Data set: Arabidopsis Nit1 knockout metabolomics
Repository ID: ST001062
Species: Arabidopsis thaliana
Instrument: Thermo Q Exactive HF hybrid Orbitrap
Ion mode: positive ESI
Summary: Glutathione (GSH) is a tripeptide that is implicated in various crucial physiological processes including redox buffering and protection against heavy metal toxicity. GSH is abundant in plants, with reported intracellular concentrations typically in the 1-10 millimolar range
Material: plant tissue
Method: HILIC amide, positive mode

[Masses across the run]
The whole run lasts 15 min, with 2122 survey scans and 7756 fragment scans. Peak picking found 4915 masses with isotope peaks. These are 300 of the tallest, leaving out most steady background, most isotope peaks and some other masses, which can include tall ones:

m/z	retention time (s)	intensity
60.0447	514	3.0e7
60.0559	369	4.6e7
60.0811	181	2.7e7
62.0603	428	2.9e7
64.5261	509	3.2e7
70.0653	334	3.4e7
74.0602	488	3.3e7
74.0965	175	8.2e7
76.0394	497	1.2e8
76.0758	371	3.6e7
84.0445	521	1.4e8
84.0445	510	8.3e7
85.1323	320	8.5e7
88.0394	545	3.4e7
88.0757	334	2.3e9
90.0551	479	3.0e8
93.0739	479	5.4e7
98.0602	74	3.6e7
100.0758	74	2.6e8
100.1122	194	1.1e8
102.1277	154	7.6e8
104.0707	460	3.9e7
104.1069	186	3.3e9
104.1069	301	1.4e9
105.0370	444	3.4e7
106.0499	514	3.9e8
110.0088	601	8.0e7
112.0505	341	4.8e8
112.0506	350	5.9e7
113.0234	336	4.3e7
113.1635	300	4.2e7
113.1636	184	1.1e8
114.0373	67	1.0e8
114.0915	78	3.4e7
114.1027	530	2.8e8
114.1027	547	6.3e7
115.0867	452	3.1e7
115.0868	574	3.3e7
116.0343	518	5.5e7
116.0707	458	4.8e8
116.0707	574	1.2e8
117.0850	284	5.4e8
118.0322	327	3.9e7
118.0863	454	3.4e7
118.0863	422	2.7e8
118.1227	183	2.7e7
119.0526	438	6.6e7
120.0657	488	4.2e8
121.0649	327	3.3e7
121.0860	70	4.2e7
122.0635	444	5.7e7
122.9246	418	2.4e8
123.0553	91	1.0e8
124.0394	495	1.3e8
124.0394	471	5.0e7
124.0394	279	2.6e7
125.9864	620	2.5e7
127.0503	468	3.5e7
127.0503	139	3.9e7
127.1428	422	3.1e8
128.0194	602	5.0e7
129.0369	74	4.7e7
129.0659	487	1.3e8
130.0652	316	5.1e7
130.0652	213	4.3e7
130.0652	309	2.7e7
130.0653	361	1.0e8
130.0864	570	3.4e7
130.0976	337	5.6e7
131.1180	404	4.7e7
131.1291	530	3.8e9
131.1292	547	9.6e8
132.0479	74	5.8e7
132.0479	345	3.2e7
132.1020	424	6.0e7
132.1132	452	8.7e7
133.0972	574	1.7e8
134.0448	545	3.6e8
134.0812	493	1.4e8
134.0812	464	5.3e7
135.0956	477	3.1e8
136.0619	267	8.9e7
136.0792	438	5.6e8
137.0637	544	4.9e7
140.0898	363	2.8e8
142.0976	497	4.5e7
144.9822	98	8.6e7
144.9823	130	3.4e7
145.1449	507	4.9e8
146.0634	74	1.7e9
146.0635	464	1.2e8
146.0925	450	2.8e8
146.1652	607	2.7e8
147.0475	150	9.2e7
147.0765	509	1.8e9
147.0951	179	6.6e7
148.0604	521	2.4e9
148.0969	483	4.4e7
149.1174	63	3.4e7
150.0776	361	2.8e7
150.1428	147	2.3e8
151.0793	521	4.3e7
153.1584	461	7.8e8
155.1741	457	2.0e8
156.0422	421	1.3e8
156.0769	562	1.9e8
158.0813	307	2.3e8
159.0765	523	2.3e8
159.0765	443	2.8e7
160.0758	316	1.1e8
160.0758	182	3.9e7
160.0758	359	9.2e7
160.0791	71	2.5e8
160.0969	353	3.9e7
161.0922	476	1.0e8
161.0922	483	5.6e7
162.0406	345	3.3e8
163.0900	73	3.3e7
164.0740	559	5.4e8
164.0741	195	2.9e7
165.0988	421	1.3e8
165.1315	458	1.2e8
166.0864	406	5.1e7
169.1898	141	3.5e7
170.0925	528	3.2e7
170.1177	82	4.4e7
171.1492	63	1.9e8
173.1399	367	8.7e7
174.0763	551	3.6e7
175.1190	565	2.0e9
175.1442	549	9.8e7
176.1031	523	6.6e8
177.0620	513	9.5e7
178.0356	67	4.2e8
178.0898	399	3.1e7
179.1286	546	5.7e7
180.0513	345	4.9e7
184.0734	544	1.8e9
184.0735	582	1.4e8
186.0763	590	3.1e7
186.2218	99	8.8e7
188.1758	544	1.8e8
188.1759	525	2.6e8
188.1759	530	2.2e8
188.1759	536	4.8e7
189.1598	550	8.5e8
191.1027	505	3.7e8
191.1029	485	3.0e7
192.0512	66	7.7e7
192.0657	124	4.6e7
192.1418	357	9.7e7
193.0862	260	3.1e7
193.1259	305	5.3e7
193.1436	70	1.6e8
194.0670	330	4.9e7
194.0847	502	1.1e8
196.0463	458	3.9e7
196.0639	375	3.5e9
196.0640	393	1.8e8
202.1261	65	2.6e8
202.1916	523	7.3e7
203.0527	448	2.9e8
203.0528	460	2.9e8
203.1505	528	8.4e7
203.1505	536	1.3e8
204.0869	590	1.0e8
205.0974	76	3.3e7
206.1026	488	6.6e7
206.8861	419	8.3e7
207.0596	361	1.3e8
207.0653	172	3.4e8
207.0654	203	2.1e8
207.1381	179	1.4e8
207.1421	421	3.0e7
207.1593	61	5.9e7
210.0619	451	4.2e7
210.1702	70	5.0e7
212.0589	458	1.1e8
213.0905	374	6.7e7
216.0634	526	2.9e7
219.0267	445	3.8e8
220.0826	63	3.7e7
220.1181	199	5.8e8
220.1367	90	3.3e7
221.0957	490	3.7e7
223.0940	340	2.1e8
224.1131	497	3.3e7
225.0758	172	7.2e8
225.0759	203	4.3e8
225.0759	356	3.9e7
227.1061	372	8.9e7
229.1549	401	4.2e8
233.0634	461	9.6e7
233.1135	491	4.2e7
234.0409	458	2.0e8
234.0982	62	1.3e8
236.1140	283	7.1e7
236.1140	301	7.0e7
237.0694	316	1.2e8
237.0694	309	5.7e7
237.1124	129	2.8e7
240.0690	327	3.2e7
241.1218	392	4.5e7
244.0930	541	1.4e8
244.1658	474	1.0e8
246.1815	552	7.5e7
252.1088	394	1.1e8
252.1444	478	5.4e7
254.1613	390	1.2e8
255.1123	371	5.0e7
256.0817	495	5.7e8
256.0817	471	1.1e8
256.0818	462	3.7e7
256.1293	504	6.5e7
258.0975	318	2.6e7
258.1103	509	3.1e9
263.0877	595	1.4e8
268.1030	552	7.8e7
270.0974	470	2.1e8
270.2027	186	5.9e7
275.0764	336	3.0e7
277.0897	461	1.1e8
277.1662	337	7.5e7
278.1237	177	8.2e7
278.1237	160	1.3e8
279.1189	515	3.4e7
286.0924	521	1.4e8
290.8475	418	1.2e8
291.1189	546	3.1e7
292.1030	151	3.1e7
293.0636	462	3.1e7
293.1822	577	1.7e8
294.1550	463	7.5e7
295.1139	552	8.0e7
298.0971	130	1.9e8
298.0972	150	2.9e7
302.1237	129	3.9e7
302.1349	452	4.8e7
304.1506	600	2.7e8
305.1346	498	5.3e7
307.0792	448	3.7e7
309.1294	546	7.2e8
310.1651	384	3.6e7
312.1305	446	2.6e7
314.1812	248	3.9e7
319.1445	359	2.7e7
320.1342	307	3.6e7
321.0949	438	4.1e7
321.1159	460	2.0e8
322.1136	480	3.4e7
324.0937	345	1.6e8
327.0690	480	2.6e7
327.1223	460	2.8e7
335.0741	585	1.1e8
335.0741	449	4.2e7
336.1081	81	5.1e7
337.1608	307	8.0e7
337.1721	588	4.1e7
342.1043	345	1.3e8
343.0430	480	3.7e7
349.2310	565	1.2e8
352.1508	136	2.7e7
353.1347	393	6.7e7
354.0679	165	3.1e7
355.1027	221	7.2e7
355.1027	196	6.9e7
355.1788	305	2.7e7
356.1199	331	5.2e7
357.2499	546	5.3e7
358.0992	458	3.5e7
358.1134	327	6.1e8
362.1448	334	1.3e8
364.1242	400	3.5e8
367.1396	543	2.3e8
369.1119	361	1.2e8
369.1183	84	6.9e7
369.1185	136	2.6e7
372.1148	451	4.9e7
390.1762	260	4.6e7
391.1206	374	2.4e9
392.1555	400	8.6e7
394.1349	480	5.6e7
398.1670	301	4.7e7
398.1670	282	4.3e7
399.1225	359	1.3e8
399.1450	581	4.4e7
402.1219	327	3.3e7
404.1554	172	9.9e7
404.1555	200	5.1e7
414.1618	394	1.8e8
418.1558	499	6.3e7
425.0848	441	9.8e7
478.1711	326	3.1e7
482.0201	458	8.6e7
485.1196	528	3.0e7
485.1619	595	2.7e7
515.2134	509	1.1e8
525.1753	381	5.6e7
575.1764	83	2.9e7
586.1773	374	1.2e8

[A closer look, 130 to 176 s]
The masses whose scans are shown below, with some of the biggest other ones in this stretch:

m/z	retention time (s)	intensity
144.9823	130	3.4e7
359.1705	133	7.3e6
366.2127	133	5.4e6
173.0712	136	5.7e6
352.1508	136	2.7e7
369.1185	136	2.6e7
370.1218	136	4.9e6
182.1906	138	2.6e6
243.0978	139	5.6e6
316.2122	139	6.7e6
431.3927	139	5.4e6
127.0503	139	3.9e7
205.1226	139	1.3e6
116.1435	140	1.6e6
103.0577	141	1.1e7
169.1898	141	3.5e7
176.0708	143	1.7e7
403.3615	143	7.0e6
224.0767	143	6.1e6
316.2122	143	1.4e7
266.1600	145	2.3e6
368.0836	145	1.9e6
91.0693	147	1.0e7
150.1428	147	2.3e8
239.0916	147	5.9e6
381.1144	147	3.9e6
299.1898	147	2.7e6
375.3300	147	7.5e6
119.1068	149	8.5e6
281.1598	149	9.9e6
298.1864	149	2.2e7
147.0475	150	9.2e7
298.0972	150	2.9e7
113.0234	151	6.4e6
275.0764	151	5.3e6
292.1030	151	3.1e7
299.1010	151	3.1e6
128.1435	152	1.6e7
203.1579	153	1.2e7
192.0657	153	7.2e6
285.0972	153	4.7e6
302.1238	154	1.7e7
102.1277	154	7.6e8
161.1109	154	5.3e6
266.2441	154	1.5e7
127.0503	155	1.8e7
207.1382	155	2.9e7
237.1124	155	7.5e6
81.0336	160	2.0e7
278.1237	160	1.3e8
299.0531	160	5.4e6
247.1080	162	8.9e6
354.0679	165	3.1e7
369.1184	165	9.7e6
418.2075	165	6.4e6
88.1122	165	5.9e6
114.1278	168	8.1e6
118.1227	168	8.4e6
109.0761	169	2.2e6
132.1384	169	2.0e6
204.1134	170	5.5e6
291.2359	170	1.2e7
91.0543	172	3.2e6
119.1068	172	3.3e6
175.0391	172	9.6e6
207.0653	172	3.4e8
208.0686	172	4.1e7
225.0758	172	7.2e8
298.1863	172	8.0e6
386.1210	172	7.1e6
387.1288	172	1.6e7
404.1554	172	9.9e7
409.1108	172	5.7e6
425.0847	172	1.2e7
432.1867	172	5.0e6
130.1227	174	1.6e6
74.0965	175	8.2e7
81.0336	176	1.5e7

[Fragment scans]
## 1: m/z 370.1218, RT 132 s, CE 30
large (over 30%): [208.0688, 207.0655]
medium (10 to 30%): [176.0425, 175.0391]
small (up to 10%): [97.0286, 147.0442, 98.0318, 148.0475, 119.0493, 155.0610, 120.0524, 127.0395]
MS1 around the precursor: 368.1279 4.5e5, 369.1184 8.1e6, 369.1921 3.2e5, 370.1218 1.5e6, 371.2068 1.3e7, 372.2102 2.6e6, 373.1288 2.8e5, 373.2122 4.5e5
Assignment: Ion formula C17H21O9+; adduct and structure open. The selected precursor is its M+1 isotope peak.

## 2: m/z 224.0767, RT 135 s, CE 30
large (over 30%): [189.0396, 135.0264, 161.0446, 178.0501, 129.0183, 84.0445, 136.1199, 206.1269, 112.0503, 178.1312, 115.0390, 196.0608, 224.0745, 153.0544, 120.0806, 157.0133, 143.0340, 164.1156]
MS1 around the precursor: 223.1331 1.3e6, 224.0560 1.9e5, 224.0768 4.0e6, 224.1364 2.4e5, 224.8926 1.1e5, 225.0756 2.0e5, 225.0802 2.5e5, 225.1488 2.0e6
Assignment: Ion formula C7H14NO7+; adduct and structure open.

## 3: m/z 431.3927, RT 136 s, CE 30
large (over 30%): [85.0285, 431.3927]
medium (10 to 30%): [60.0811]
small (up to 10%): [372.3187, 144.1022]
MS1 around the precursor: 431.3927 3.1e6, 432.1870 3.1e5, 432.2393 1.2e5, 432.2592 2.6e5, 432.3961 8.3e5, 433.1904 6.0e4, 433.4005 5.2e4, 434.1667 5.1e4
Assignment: Ion formula C25H52NO4+; adduct and structure open. The selected precursor is its M+1 isotope peak.

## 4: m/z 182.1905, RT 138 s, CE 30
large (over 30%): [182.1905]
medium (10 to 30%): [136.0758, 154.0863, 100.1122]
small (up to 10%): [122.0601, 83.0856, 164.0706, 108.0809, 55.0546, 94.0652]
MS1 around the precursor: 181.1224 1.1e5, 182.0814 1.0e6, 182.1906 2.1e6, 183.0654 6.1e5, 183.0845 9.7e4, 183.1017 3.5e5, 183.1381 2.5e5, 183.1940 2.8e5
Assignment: Ion formula C12H24N+; adduct and structure open.

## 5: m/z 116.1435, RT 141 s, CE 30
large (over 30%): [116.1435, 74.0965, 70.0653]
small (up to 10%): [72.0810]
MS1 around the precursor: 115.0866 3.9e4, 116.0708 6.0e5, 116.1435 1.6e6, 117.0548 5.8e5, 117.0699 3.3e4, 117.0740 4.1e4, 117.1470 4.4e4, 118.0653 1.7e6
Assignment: C7H18N+; most likely C7H17N as [M+H]+. No structure assigned. Class: Organonitrogen compounds.
Peak assignments:
116.1435 = C7H18N+ (precursor)
74.0965 = C4H12N+ (C3H6 lost)

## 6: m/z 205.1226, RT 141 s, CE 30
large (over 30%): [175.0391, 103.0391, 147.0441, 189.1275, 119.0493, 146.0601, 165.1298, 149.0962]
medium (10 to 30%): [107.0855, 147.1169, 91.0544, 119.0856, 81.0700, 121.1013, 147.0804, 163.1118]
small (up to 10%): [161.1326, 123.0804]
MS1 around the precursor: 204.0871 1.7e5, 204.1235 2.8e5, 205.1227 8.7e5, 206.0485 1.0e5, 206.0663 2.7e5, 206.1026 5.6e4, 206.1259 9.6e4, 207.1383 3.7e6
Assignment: Tentative composition C13H17O2+.

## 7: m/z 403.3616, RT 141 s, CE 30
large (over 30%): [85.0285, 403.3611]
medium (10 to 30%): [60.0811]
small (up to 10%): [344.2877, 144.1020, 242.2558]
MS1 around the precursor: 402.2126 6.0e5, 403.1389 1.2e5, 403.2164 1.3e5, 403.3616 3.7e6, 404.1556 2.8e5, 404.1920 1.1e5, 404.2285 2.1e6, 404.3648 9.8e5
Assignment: Fragments with one fitting formula: 85.0285 C4H5O2+, 60.0811 C3H10N+. Often a marker: 85.0285 (the acylcarnitine marker); isomers are possible.

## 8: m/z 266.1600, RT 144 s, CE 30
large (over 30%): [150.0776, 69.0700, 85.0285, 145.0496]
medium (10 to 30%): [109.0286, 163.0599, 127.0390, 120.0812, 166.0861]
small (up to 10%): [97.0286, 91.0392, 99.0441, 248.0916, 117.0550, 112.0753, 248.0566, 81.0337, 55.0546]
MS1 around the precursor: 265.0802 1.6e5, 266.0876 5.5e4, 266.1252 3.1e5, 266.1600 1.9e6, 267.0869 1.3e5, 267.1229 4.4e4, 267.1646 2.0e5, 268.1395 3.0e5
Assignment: C11H24NO6+; most likely C11H20O6 as [M+NH4]+. No structure assigned.
Possible structures for C11H20O6 [M+NH4]+ (probability):
0.06 CC(C)=CCOC1OC(CO)C(O)C(O)C1O
0.06 2-Methyl-2-buten-1-ol O-Glucopyranoside, CC=C(C)COC1OC(CO)C(O)C(O)C1O
0.03 Crenulatin, C=CC(C)(C)OC1OC(CO)C(O)C(O)C1O
0.85 not listed
Peak assignments:
166.0861 = C9H12NO2+
163.0599 = C6H11O5+
145.0496 = C6H9O4+
127.0390 = C6H7O3+
109.0286 = C6H5O2+
97.0286 = C5H5O2+
91.0392 = C3H7O3+
85.0285 = C4H5O2+
69.0700 = C5H9+

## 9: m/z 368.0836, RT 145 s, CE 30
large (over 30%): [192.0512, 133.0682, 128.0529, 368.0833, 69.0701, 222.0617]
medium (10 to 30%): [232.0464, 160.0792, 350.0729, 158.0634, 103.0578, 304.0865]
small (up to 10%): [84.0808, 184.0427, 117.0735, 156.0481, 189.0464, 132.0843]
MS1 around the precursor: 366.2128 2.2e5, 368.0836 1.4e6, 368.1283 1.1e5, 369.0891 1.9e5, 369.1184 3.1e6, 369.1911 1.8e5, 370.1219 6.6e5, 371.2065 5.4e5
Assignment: Tentative composition C13H22NO7S2+.
Peak assignments:
368.0833 = C13H22NO7S2+ (precursor)
350.0729 = C13H20NO6S2+ (H2O lost)
232.0464 = C9H14NO2S2+
192.0512 = C7H14NOS2+
184.0427 = C8H10NO2S+
160.0792 = C7H14NOS+
158.0634 = C7H12NOS+
156.0481 = C7H10NOS+
133.0682 = C6H13OS+
128.0529 = C6H10NS+
117.0735 = C6H13S+
103.0578 = C5H11S+
84.0808 = C5H10N+
69.0701 = C5H9+

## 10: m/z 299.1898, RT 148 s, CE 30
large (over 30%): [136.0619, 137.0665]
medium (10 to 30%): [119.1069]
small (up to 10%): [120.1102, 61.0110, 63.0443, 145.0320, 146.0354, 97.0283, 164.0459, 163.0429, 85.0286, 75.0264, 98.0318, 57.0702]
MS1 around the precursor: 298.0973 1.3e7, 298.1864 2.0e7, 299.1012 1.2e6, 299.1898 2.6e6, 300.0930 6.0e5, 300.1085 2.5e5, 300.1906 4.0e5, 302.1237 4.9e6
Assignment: Ion formula C12H28NO7+; adduct and structure open. The selected precursor is its M+1 isotope peak.

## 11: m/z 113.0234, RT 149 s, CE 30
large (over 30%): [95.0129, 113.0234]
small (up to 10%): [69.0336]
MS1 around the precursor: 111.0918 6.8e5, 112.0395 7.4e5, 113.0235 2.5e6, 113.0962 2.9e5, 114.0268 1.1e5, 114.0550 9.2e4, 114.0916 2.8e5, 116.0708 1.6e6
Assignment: [M+H]+ of C5H4O3, probably 2-Furoic acid, O=C(O)c1ccco1. Class: Furans.
Possible structures for C5H4O3 [M+H]+ (probability):
0.80 2-Furoic acid, O=C(O)c1ccco1
0.20 not listed
Peak assignments:
113.0234 = C5H5O3+ (precursor)
95.0129 = C5H3O2+ (H2O lost)
69.0336 = C4H5O+ (CO2 lost)

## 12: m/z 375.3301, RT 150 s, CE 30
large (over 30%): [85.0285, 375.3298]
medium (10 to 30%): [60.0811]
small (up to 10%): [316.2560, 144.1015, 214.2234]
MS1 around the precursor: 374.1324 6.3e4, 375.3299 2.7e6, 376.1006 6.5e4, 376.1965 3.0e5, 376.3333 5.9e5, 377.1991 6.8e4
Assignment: Fragments with one fitting formula: 85.0285 C4H5O2+, 60.0811 C3H10N+. Often a marker: 85.0285 (the acylcarnitine marker); isomers are possible.

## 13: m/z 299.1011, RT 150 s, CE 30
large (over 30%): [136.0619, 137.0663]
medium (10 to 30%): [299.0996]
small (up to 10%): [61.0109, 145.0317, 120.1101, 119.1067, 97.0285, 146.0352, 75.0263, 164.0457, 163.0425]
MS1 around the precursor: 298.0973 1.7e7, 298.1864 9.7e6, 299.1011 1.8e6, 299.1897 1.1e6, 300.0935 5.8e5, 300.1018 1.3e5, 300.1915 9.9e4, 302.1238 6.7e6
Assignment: [M+H]+ of C11H15N5O3S, probably 5'-methylthioadenosine, CSCC1OC(n2cnc3c(N)ncnc32)C(O)C1O. The selected precursor is its M+1 isotope peak.

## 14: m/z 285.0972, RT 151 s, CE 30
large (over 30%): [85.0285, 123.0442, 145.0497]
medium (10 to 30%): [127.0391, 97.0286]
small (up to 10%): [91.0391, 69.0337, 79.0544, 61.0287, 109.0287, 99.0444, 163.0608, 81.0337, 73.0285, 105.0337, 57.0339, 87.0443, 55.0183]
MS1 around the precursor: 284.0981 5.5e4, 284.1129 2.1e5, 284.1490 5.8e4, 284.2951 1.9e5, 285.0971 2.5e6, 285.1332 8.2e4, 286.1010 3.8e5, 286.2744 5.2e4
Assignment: [M+H]+ of C13H16O7; a weak lead is Benzoyl-beta-D-glucoside, O=C(OC1OC(CO)C(O)C(O)C1O)c1ccccc1 or something close to it. Class: Organooxygen compounds.
Peak assignments:
163.0608 = C6H11O5+
145.0497 = C6H9O4+
127.0391 = C6H7O3+
123.0442 = C7H7O2+
109.0287 = C6H5O2+
99.0444 = C5H7O2+
97.0286 = C5H5O2+
91.0391 = C3H7O3+
85.0285 = C4H5O2+
79.0544 = C6H7+
69.0337 = C4H5O+
61.0287 = C2H5O2+

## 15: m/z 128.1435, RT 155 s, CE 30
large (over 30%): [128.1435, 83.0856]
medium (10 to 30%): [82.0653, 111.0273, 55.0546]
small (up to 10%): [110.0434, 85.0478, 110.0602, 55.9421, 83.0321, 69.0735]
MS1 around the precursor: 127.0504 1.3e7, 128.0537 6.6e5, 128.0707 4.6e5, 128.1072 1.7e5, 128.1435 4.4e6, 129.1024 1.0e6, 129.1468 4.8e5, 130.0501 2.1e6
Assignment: Ion formula C8H18N+; adduct and structure open. A better scan would help confirm this.
Peak assignments:
128.1435 = C8H18N+ (precursor)
83.0856 = C6H11+ (C2H7N lost)
55.0546 = C4H7+ (C4H11N lost)

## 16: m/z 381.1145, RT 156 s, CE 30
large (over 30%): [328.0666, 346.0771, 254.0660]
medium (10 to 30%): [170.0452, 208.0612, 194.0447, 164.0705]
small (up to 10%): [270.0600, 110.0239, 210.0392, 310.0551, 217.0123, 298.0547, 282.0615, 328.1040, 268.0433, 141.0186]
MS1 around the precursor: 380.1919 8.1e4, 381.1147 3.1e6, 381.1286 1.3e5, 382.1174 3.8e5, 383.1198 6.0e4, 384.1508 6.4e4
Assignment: C13H21N2O11+; most likely C13H17NO11 as [M+NH4]+. No structure assigned.
Peak assignments:
346.0771 = C13H16NO10+ (H2O + NH3 lost)
328.0666 = C13H14NO9+ (2 H2O + NH3 lost)
310.0551 = C13H12NO8+
254.0660 = C11H12NO6+
208.0612 = C10H10NO4+
194.0447 = C9H8NO4+
170.0452 = C7H8NO4+
164.0705 = C9H10NO2+
110.0239 = C5H4NO2+

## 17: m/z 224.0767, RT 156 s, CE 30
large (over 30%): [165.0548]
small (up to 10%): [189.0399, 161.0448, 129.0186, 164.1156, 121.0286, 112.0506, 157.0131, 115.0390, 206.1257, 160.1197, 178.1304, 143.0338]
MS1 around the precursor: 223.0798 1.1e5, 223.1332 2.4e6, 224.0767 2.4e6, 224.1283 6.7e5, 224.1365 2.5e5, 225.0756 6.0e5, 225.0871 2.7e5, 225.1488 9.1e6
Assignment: Tentative composition C7H14NO7+. Much of the strong signal is not assigned to this ion.

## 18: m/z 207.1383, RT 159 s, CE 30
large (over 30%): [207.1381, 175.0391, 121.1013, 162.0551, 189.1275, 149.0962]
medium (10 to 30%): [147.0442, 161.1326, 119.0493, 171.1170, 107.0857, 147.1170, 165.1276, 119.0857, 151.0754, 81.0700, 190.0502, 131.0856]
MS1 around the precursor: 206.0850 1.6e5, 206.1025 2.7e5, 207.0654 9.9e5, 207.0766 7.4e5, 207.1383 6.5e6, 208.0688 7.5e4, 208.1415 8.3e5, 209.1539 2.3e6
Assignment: Ion formula C13H19O2+; adduct and structure open.
Peak assignments:
207.1381 = C13H19O2+ (precursor)
189.1275 = C13H17O+ (H2O lost)
171.1170 = C13H15+ (2 H2O lost)
165.1276 = C11H17O+ (C2H2O lost)
161.1326 = C12H17+ (CH2O2 lost)
151.0754 = C9H11O2+ (C4H8 lost)
149.0962 = C10H13O+ (C3H6O lost)
147.1170 = C11H15+ (C2H4O2 lost)
131.0856 = C10H11+ (C3H8O2 lost)
121.1013 = C9H13+ (C4H6O2 lost)
119.0857 = C9H11+ (C4H8O2 lost)
119.0493 = C8H7O+ (C5H12O lost)
107.0857 = C8H11+
81.0700 = C6H9+

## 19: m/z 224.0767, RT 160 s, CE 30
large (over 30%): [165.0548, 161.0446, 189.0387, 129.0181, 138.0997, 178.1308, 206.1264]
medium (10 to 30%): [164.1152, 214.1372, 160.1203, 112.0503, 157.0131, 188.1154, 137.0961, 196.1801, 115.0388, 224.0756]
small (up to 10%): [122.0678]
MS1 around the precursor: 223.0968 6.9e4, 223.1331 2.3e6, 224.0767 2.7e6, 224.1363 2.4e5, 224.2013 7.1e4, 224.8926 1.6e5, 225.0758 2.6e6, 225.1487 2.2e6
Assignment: C7H14NO7+; most likely C7H10O7 as [M+NH4]+. No structure assigned.

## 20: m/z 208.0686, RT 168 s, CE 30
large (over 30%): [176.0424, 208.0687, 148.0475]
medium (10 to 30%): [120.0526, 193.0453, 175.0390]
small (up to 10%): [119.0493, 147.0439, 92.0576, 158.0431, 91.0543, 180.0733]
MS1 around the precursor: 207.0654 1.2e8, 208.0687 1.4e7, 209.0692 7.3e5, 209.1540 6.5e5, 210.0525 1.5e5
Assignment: Ion formula C11H11O4+; adduct and structure open. The selected precursor is its M+1 isotope peak.

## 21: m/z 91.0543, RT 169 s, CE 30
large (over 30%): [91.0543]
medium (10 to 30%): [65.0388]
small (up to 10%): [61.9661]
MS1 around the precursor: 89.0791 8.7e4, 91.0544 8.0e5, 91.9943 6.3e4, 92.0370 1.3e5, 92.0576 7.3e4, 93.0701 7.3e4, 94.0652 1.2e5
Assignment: Ion formula C7H7+; adduct and structure open. A better scan would help confirm this.
Peak assignments:
91.0543 = C7H7+ (precursor)
65.0388 = C5H5+ (C2H2 lost)

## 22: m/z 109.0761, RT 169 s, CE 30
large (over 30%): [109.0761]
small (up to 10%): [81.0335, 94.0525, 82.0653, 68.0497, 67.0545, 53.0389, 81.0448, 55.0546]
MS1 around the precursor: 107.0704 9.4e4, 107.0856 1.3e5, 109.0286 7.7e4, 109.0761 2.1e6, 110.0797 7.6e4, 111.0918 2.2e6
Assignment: Ion formula C6H9N2+; adduct and structure open.
Peak assignments:
109.0761 = C6H9N2+ (precursor)
94.0525 = C5H6N2+•
82.0653 = C5H8N+ (HCN lost)
81.0448 = C4H5N2+ (C2H4 lost)
68.0497 = C4H6N+ (C2H3N lost)
67.0545 = C5H7+ (CH2N2 lost)
55.0546 = C4H7+ (C2H2N2 lost)
53.0389 = C4H5+ (C2H4N2 lost)

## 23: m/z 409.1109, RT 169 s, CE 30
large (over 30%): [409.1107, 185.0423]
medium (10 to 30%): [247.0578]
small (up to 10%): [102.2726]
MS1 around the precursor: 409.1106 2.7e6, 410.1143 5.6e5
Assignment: [M+Na]+ of C17H22O10; a weak lead is Sinapic acid O-glucoside, COc1cc(C=CC(=O)O)cc(OC)c1OC1OC(CO)C(O)C(O)C1O or something close to it.
Peak assignments:
409.1107 = C17H22NaO10+ (precursor)
247.0578 = C11H12NaO5+
185.0423 = C6H10NaO5+

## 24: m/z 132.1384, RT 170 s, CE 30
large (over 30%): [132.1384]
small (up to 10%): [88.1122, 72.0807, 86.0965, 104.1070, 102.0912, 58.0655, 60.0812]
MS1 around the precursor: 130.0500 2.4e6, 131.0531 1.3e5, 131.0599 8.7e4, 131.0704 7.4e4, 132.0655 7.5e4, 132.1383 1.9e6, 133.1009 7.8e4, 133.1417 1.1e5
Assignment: Tentatively diethyl-(2-hydroxyethyl)-methylazanium, CC[N+](C)(CC)CCO (C7H18NO, [M]+). Class: Organonitrogen compounds.
Possible structures for C7H18NO [M]+ (probability):
0.68 diethyl-(2-hydroxyethyl)-methylazanium, CC[N+](C)(CC)CCO
0.32 not listed
Peak assignments:
132.1384 = C7H18NO+ (precursor)
104.1070 = C5H14NO+ (C2H4 lost)
102.0912 = C5H12NO+ (C2H6 lost)
88.1122 = C5H14N+ (C2H4O lost)
86.0965 = C5H12N+ (C2H6O lost)
72.0807 = C4H10N+ (C3H8O lost)
60.0812 = C3H10N+ (C4H8O lost)
58.0655 = C3H8N+ (C4H10O lost)

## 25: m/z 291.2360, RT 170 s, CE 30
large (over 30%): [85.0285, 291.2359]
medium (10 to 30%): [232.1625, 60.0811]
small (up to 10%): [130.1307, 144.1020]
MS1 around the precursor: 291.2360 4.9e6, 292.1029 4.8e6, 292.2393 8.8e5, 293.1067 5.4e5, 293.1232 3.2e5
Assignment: Losses from the precursor: C3H9N to 232.1625. Fragments with one fitting formula: 85.0285 C4H5O2+, 60.0811 C3H10N+. Often a marker: 85.0285 (the acylcarnitine marker); isomers are possible.

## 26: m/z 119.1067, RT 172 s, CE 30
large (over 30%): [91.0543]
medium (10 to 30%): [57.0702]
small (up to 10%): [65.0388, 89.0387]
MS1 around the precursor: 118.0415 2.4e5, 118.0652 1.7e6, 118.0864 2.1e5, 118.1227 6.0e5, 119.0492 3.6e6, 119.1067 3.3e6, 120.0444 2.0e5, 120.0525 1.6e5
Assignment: C6H15O2+; most likely C6H14O2 as [M+H]+. No structure assigned. Much of the strong signal is not assigned to this ion. The spectrum may be mixed.

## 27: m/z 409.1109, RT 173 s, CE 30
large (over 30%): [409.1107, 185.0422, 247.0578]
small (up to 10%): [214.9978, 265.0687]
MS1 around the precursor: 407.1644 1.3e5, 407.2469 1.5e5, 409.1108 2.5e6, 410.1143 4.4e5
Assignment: [M+Na]+ of C17H22O10; a weak lead is Sinapoylhexoside, COc1cc(C=CC(=O)OC2OC(CO)C(O)C(O)C2O)cc(OC)c1O or something close to it.
Possible structures for C17H22O10 [M+Na]+ (probability):
0.13 Sinapoylhexoside, COc1cc(C=CC(=O)OC2OC(CO)C(O)C(O)C2O)cc(OC)c1O
0.07 Sinapic acid O-glucoside, COc1cc(C=CC(=O)O)cc(OC)c1OC1OC(CO)C(O)C(O)C1O
0.80 not listed
Peak assignments:
409.1107 = C17H22NaO10+ (precursor)
247.0578 = C11H12NaO5+
185.0422 = C6H10NaO5+

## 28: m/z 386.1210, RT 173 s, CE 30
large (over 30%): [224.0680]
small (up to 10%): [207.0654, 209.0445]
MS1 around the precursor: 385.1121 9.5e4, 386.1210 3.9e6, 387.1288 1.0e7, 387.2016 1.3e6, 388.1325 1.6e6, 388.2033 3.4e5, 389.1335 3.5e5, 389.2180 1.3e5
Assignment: Candidate ion formulas, none certain: C13H25NO10P+ 0.39; C18H21NNaO7+ 0.10. Losses from the precursor: C6H10O5 to 224.0680.

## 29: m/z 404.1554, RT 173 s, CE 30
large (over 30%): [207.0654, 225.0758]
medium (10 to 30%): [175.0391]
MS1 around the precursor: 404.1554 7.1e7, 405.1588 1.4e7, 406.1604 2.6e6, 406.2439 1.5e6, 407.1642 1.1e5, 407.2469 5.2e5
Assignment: Comes out with scan 23, and the two masses fit one molecule, C17H22O10, as [M+Na]+ there and [M+NH4]+ here. [M+NH4]+ of C17H22O10; a weak lead is Sinapic acid O-glucoside, COc1cc(C=CC(=O)O)cc(OC)c1OC1OC(CO)C(O)C(O)C1O or something close to it.
Possible structures for C17H22O10 [M+NH4]+ (probability):
0.38 Sinapic acid O-glucoside, COc1cc(C=CC(=O)O)cc(OC)c1OC1OC(CO)C(O)C(O)C1O
0.38 Sinapoylhexoside, COc1cc(C=CC(=O)OC2OC(CO)C(O)C(O)C2O)cc(OC)c1O
0.24 not listed
Peak assignments:
225.0758 = C11H13O5+
207.0654 = C11H11O4+
175.0391 = C10H7O3+

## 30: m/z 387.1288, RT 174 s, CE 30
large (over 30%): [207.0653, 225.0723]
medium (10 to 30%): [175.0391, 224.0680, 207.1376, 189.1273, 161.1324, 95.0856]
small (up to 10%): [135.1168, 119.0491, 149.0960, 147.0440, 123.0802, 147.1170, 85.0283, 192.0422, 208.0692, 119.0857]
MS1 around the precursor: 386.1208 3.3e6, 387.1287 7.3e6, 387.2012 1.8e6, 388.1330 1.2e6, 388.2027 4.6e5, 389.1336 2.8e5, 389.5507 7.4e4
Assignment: Elutes with scan 23, and the two masses fit one molecule, C17H22O10, as [M+Na]+ there and [M+H]+ here. Without that clue: [M+H]+ of C17H22O10; a weak lead is Sinapoylhexoside, COc1cc(C=CC(=O)OC2OC(CO)C(O)C(O)C2O)cc(OC)c1O or something close to it.
Possible structures for C17H22O10 [M+H]+ (probability):
0.25 Sinapoylhexoside, COc1cc(C=CC(=O)OC2OC(CO)C(O)C(O)C2O)cc(OC)c1O
0.05 Sinapic acid O-glucoside, COc1cc(C=CC(=O)O)cc(OC)c1OC1OC(CO)C(O)C(O)C1O
0.70 not listed
Peak assignments:
224.0680 = C11H12O5+•
207.1376 = C13H19O2+
207.0653 = C11H11O4+
189.1273 = C13H17O+
175.0391 = C10H7O3+
161.1324 = C12H17+
149.0960 = C10H13O+
147.1170 = C11H15+
147.0440 = C9H7O2+
135.1168 = C10H15+
123.0802 = C8H11O+
119.0491 = C8H7O+
95.0856 = C7H11+
85.0283 = C4H5O2+

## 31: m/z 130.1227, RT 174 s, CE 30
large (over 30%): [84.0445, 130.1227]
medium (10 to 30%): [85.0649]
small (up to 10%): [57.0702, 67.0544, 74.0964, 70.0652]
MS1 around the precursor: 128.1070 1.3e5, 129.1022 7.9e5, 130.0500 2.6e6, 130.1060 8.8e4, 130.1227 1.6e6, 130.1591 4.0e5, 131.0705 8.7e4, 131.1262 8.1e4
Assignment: Tentative composition C7H16NO+. The spectrum may be mixed.

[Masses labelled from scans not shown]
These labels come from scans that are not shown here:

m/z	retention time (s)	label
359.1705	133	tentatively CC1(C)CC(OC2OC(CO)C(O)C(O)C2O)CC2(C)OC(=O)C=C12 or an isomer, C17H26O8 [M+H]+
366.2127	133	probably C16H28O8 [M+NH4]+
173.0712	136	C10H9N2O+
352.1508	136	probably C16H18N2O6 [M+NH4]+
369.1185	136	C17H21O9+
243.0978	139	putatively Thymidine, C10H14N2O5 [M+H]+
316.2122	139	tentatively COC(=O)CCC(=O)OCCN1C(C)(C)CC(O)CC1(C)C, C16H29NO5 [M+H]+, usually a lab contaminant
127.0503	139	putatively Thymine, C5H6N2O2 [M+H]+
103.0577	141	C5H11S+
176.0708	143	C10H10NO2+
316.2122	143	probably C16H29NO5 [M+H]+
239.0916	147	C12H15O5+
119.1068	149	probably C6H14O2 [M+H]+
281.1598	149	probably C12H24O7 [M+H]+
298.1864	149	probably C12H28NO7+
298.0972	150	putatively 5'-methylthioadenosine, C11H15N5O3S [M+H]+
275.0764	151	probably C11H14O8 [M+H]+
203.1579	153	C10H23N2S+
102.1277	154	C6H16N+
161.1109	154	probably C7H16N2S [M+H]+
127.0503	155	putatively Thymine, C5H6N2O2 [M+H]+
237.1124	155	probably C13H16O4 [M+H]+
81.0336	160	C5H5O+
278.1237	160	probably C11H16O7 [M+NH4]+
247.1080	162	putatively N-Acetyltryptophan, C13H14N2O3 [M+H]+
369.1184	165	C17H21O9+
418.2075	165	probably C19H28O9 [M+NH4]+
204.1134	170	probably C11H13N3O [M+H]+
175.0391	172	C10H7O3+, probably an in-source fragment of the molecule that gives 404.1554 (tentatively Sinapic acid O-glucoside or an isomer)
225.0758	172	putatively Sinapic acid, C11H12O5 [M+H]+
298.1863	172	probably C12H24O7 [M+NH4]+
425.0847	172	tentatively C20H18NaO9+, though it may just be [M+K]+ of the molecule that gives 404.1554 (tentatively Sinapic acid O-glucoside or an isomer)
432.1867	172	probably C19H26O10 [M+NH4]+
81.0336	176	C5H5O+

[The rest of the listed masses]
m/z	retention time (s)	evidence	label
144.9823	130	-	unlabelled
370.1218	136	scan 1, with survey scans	probably an isotope peak of 369.1185
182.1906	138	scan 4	probably C12H24N+
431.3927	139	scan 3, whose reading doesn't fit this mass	unlabelled
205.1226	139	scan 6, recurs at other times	tentatively C13H17O2+ (perhaps background, or a peak's tail)
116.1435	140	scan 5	probably C7H17N [M+H]+
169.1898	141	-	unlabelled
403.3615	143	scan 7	unlabelled
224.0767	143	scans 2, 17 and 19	probably C7H10O7 [M+NH4]+
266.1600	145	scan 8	probably C11H20O6 [M+NH4]+
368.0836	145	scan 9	tentatively C13H22NO7S2+
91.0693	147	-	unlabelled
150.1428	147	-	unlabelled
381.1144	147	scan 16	probably C13H17NO11 [M+NH4]+
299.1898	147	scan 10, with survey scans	probably an isotope peak of 298.1864
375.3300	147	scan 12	unlabelled
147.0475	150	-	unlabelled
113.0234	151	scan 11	likely 2-Furoic acid, C5H4O3 [M+H]+
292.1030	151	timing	probably [M+NH4]+ of the molecule that gives 275.0764 (C11H14O8)
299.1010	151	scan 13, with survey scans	probably an isotope peak of 298.0972
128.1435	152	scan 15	probably C8H18N+
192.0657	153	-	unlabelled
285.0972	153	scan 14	tentatively Benzoyl-beta-D-glucoside or an isomer, C13H16O7 [M+H]+
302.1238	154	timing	probably [M+NH4]+ of the molecule that gives 285.0972 (tentatively Benzoyl-beta-D-glucoside or an isomer)
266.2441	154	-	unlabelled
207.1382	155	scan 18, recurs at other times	C13H19O2+ (perhaps background, or a peak's tail)
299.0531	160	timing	probably [M+K]+ of the molecule that gives 278.1237 (C11H16O7)
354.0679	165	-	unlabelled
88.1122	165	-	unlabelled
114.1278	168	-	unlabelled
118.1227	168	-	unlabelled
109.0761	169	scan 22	C6H9N2+
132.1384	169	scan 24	tentatively diethyl-(2-hydroxyethyl)-methylazanium, C7H18NO [M]+
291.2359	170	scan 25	unlabelled
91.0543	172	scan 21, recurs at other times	probably C7H7+ (perhaps background, or a peak's tail)
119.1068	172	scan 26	probably C6H14O2 [M+H]+ (the spectrum may be mixed)
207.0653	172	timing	probably [M+H-H2O]+ of the molecule that gives 225.0758 (putatively Sinapic acid)
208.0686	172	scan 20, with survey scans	probably an isotope peak of 207.0653
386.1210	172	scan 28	unlabelled
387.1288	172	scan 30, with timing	tentatively Sinapoylhexoside or an isomer, C17H22O10 [M+H]+, though it may just be [M+H]+ of the molecule that gives 404.1554 (tentatively Sinapic acid O-glucoside or an isomer)
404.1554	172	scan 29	tentatively Sinapic acid O-glucoside or an isomer, C17H22O10 [M+NH4]+
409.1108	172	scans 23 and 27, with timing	probably [M+Na]+ of the molecule that gives 404.1554 (tentatively Sinapic acid O-glucoside or an isomer)
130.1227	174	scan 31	tentatively C7H16NO+ (the spectrum may be mixed)
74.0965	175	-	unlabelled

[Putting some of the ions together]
- At 151 s, 2 masses probably come from one molecule, C11H14O8: 275.0764 [M+H]+ and 292.1030 [M+NH4]+.
- At 153 s, 2 masses probably come from one molecule, tentatively Benzoyl-beta-D-glucoside or an isomer (C13H16O7): 285.0972 [M+H]+ and 302.1238 [M+NH4]+.
- At 160 s, 2 masses probably come from one molecule, C11H16O7: 278.1237 [M+NH4]+ and 299.0531 [M+K]+.
- At 172 s, 2 masses probably come from one molecule, putatively Sinapic acid (C11H12O5): 225.0758 [M+H]+ and 207.0653 [M+H-H2O]+.
- At 172 s, 3 masses probably come from one molecule, tentatively Sinapic acid O-glucoside or an isomer (C17H22O10): 404.1554 [M+NH4]+, 409.1108 [M+Na]+ and 175.0391 fragment.